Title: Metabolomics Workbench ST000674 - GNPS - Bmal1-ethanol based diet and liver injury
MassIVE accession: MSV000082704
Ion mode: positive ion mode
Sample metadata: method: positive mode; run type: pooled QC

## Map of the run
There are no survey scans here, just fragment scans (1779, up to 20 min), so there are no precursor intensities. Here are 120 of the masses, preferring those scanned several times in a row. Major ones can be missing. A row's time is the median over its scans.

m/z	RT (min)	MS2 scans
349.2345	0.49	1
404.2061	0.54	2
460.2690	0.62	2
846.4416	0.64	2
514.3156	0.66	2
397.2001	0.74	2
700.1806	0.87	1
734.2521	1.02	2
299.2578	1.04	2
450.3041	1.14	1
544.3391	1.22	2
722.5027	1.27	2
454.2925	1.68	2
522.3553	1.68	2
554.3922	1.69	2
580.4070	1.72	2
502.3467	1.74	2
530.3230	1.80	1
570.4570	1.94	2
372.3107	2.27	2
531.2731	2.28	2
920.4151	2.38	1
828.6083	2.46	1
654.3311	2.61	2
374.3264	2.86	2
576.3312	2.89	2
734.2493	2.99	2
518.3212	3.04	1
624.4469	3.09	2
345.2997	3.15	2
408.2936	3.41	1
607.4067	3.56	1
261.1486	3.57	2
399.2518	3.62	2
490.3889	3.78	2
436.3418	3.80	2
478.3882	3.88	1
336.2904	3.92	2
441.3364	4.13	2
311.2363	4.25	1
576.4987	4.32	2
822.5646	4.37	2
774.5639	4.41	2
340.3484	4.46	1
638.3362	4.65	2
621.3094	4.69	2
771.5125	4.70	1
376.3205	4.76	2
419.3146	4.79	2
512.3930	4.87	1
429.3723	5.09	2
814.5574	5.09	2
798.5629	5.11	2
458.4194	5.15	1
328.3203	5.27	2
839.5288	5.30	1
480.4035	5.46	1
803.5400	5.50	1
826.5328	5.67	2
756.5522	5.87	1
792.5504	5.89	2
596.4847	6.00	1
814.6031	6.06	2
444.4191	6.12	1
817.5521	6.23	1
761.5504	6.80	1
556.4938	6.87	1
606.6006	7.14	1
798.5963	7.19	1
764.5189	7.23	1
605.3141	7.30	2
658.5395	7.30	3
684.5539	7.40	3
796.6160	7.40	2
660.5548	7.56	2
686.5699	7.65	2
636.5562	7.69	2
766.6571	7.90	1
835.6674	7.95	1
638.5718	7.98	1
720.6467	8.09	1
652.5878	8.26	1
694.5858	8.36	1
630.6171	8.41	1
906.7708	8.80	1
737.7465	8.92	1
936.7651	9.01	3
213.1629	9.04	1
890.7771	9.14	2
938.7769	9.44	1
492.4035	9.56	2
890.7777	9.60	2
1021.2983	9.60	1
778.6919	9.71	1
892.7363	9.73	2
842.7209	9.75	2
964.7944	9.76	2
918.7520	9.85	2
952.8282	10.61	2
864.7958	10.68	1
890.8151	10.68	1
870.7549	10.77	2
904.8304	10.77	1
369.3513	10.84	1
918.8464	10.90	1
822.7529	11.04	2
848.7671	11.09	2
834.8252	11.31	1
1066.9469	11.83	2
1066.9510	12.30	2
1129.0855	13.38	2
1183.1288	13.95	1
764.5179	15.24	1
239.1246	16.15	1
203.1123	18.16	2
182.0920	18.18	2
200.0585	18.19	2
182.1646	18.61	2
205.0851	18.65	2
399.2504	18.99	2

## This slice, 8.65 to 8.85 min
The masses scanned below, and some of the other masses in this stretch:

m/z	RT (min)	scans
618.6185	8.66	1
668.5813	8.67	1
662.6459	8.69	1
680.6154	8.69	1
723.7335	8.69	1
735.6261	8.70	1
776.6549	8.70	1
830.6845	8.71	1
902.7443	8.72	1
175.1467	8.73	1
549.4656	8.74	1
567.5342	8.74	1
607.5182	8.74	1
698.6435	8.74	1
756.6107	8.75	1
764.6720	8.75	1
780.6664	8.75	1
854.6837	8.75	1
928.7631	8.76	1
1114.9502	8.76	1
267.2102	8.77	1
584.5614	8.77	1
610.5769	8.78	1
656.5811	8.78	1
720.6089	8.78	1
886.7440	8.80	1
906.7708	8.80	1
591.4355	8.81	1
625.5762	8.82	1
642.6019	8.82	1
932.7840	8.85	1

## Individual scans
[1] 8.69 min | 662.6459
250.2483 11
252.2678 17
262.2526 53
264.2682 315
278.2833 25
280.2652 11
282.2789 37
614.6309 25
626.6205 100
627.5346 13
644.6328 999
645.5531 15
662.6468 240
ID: Assigned product ions: 644.6328 C43H82NO2+, 264.2682 C18H34N+. The fragments point to ceramide: Cer 18:1;O2/25:1, C43H83NO3, [M+H]+.

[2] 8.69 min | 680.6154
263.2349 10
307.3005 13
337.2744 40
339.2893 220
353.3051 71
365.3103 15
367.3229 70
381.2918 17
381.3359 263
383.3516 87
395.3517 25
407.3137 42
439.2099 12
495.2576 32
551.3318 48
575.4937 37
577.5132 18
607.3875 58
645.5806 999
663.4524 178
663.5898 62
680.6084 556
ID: Fragments: 645.5806 C42H77O4+, 381.3359 C24H45O3+, 339.2893 C21H39O3+. The fragments point to diacylglycerol: DG 18:1_21:1, C42H78O5, [M+NH4]+.

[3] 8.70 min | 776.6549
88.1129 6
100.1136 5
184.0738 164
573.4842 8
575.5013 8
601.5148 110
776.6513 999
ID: ether phosphatidylcholine; PC O-36:0; C44H90NO7P; [M+H]+.

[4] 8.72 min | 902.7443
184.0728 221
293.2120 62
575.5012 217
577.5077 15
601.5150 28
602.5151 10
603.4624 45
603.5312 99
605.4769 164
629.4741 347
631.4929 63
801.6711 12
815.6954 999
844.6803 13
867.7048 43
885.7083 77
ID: Assigned ions: 867.7048 C55H95O7+, 631.4929 C39H67O6+, 605.4769 C37H65O6+, 603.4624 C37H63O6+, 575.5012 C37H67O4+, 293.2120 C18H29O3+. The ion is C55H100NO8+.

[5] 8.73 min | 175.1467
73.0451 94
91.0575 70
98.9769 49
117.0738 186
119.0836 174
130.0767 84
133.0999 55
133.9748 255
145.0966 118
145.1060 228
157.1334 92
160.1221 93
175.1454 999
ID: Losses from the precursor: C3H6 to 133.0999, C4H8 to 119.0836.

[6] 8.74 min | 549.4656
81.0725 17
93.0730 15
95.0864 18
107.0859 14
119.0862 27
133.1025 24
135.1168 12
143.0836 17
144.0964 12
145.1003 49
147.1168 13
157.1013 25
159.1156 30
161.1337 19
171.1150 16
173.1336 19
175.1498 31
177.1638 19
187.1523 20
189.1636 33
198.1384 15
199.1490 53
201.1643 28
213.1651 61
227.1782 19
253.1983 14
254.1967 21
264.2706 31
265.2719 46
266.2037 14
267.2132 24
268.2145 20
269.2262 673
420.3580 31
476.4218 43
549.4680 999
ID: Assigned product ions: 269.2262 C20H29+, 213.1651 C16H21+, 199.1490 C15H19+, 189.1636 C14H21+. Tentatively VAE 18:2, CCCCCC=CCC=CCCCCCCCC(=O)OCC=C(C)C=CC=C(C)C=CC1=C(C)CCCC1(C)C or a related isomer (C38H60O2, [M+H]+). Estimated probability 0.58.

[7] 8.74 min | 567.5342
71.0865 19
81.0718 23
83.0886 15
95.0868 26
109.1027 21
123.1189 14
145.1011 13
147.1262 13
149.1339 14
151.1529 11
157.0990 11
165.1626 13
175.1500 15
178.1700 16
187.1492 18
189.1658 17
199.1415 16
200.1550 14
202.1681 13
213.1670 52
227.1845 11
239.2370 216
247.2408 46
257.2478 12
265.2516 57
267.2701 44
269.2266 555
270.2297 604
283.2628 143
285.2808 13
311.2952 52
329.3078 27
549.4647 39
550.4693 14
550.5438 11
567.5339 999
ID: The ion is C36H71O4+. This ion alone may not settle the call. Estimated probability 0.93.

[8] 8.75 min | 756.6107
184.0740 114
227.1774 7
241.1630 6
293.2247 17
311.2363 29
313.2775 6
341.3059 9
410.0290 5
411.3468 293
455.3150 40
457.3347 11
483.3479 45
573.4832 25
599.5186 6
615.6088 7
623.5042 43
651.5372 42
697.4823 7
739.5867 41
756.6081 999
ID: Peaks explained: 483.3479 C31H47O4+, 411.3468 C25H47O4+. Level 3: TG 44:6 | C47H78O6 | [M+NH4]+.

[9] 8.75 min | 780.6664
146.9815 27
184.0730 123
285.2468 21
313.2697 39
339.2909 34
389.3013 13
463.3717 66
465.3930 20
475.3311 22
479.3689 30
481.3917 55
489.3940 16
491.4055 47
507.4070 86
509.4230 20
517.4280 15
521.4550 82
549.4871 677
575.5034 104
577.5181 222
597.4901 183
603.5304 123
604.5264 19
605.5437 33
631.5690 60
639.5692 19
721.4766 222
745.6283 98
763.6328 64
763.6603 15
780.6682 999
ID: Peaks explained: 577.5181 C37H69O4+, 575.5034 C37H67O4+, 549.4871 C35H65O4+, 507.4070 C31H55O5+. Likely formula C47H86O7 ([M+NH4]+, ion C47H90NO7+). Estimated probability 0.75.

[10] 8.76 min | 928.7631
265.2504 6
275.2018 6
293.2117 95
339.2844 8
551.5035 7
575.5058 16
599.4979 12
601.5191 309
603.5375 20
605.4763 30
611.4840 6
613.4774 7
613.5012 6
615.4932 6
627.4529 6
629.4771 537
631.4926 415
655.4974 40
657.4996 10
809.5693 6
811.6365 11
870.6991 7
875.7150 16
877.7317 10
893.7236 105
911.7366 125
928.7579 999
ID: Peaks explained: 631.4926 C39H67O6+, 629.4771 C39H65O6+. Likely formula C57H98O8 ([M+NH4]+, ion C57H102NO8+). Estimated probability 0.93. Likely class: Glycerolipids.

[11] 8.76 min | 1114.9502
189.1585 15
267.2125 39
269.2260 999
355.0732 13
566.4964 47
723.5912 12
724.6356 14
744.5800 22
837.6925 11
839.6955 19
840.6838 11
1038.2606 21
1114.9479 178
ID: Elutes with scan 6, and together they fit one molecule, C38H60O2, as [M+H]+ there and [2M+NH4]+ here. Likely VAE 18:2, CCCCCC=CCC=CCCCCCCCC(=O)OCC=C(C)C=CC=C(C)C=CC1=C(C)CCCC1(C)C or a close isomer (C38H60O2, [2M+NH4]+). Estimated probability 0.71. Likely class: Fatty Acyls. This ion alone may not settle the call.

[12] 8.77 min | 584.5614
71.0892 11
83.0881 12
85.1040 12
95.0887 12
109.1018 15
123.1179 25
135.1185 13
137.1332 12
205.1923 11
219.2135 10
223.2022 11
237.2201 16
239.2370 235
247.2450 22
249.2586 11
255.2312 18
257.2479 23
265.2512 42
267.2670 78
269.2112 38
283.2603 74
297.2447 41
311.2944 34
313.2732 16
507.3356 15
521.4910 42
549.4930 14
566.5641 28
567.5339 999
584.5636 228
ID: Fragments: 567.5339 C36H71O4+, 239.2370 C16H31O+. Likely formula C36H70O4 ([M+NH4]+, ion C36H74NO4+). Estimated probability 0.97. Likely class: Fatty Acyls.

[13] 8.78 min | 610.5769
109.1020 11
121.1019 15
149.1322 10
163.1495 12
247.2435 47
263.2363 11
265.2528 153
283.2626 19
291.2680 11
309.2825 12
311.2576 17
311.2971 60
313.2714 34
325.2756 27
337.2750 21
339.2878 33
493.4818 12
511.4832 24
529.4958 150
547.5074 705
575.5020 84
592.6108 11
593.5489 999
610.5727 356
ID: Fragments: 593.5489 C38H73O4+, 547.5074 C36H67O3+, 529.4958 C36H65O2+, 311.2971 C20H39O2+, 265.2528 C18H33O+, 247.2435 C18H31+. Likely formula C38H72O4 ([M+NH4]+, ion C38H76NO4+). Estimated probability 0.98.
Ranked candidates for C38H72O4 [M+NH4]+:
- 2-[(Z)-octadec-9-enoyl]oxyicosanoic acid, CCCCCCCCC=CCCCCCCCC(=O)OC(CCCCCCCCCCCCCCCCCC)C(=O)O: 8%
- something else: 92%

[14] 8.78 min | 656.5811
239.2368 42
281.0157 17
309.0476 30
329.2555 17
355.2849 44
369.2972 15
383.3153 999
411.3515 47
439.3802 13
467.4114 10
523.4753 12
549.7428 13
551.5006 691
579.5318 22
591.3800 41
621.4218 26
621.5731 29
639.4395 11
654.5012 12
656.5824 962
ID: Likely formula C39H74O6 ([M+NH4]+, ion C39H78NO6+). This scan alone may not settle the call. Estimated probability 0.91.

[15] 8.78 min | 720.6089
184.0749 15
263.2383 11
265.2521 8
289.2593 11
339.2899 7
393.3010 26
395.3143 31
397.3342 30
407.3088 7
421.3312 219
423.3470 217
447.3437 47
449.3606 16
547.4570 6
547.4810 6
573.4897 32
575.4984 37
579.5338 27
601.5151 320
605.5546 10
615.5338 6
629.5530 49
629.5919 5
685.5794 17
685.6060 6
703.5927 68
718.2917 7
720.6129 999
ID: Fragment formulas: 703.5927 C44H79O6+, 629.5530 C41H73O4+, 423.3470 C26H47O4+, 421.3312 C26H45O4+. triacylglycerol; TG 41:3; C44H78O6; [M+NH4]+.

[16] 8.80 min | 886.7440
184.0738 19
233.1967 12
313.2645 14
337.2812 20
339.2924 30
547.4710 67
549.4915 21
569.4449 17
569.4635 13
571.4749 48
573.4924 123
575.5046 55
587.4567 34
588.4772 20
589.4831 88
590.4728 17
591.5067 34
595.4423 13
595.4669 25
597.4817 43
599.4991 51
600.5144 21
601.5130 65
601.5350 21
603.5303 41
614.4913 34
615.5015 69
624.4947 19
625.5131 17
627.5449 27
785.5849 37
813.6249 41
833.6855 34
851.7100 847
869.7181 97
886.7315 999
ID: Peaks explained: 851.7100 C55H95O6+, 615.5015 C39H67O5+, 589.4831 C37H65O5+, 575.5046 C37H67O4+, 573.4924 C37H65O4+, 547.4710 C35H63O4+. Tentative composition C55H100NO7+.

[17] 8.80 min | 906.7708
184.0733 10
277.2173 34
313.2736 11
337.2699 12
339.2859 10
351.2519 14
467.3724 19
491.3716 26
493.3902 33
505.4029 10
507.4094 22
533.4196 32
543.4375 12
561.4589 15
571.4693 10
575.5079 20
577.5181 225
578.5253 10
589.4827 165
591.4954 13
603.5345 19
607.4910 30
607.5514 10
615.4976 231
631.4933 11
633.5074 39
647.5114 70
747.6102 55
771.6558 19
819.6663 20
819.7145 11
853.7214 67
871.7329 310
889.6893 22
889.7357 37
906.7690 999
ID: Fragment formulas: 747.6102 C46H83O7+, 589.4827 C37H65O5+, 577.5181 C37H69O4+. Formula only (level 4): ion C55H104NO8+; adduct uncertain.

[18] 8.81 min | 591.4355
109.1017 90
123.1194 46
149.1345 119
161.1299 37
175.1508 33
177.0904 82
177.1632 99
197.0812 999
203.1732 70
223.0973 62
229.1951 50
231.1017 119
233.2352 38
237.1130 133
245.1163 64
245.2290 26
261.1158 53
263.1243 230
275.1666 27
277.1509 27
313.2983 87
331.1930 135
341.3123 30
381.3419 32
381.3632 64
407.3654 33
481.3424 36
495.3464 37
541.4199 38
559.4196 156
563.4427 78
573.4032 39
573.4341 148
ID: Ranked ion formulas (unconfirmed): C34H59N2O6+, score 0.20. Low-mass fragments fit 109.1017 C8H13+.

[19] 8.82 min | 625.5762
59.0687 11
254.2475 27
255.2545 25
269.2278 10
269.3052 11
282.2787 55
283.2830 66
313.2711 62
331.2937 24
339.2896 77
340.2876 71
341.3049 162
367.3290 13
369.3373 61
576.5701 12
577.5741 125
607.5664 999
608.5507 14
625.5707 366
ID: Tentative composition C39H77O5+.

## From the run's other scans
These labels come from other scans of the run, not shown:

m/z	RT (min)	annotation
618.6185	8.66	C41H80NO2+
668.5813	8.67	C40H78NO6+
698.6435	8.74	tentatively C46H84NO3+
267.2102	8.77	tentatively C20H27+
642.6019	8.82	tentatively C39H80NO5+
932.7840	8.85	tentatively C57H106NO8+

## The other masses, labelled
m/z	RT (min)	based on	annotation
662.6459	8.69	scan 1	Cer 18:1;O2/25:1, C43H83NO3 [M+H]+
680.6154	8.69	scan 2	DG 18:1_21:1, C42H78O5 [M+NH4]+
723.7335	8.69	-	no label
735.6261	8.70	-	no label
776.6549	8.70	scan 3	PC O-36:0, C44H90NO7P [M+H]+
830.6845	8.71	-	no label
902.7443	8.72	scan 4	probably C55H100NO8+
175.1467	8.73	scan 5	no label
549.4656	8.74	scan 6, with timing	probably [M+H]+ of the molecule that gives 1114.9502 (likely VAE 18:2 or an isomer)
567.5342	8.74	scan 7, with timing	probably [M+H]+ of the molecule that gives 584.5614 (C36H70O4)
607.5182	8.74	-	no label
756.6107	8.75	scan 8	TG 44:6, C47H78O6 [M+NH4]+
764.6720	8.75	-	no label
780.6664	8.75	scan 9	probably C47H86O7 [M+NH4]+
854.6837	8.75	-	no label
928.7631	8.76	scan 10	probably C57H98O8 [M+NH4]+
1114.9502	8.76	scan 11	likely VAE 18:2 or an isomer, C38H60O2 [2M+NH4]+
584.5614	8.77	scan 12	probably C36H70O4 [M+NH4]+
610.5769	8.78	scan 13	probably C38H72O4 [M+NH4]+
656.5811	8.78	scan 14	probably C39H74O6 [M+NH4]+
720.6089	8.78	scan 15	TG 41:3, C44H78O6 [M+NH4]+
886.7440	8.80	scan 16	tentatively C55H100NO7+
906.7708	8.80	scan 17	C55H104NO8+
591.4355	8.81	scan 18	no label
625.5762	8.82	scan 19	tentatively C39H77O5+

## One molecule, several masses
- At 8.76 min, 2 masses probably come from one molecule, likely VAE 18:2 or an isomer (C38H60O2): 1114.9502 [2M+NH4]+ and 549.4656 [M+H]+.
- At 8.77 min, 2 masses probably come from one molecule, C36H70O4: 584.5614 [M+NH4]+ and 567.5342 [M+H]+.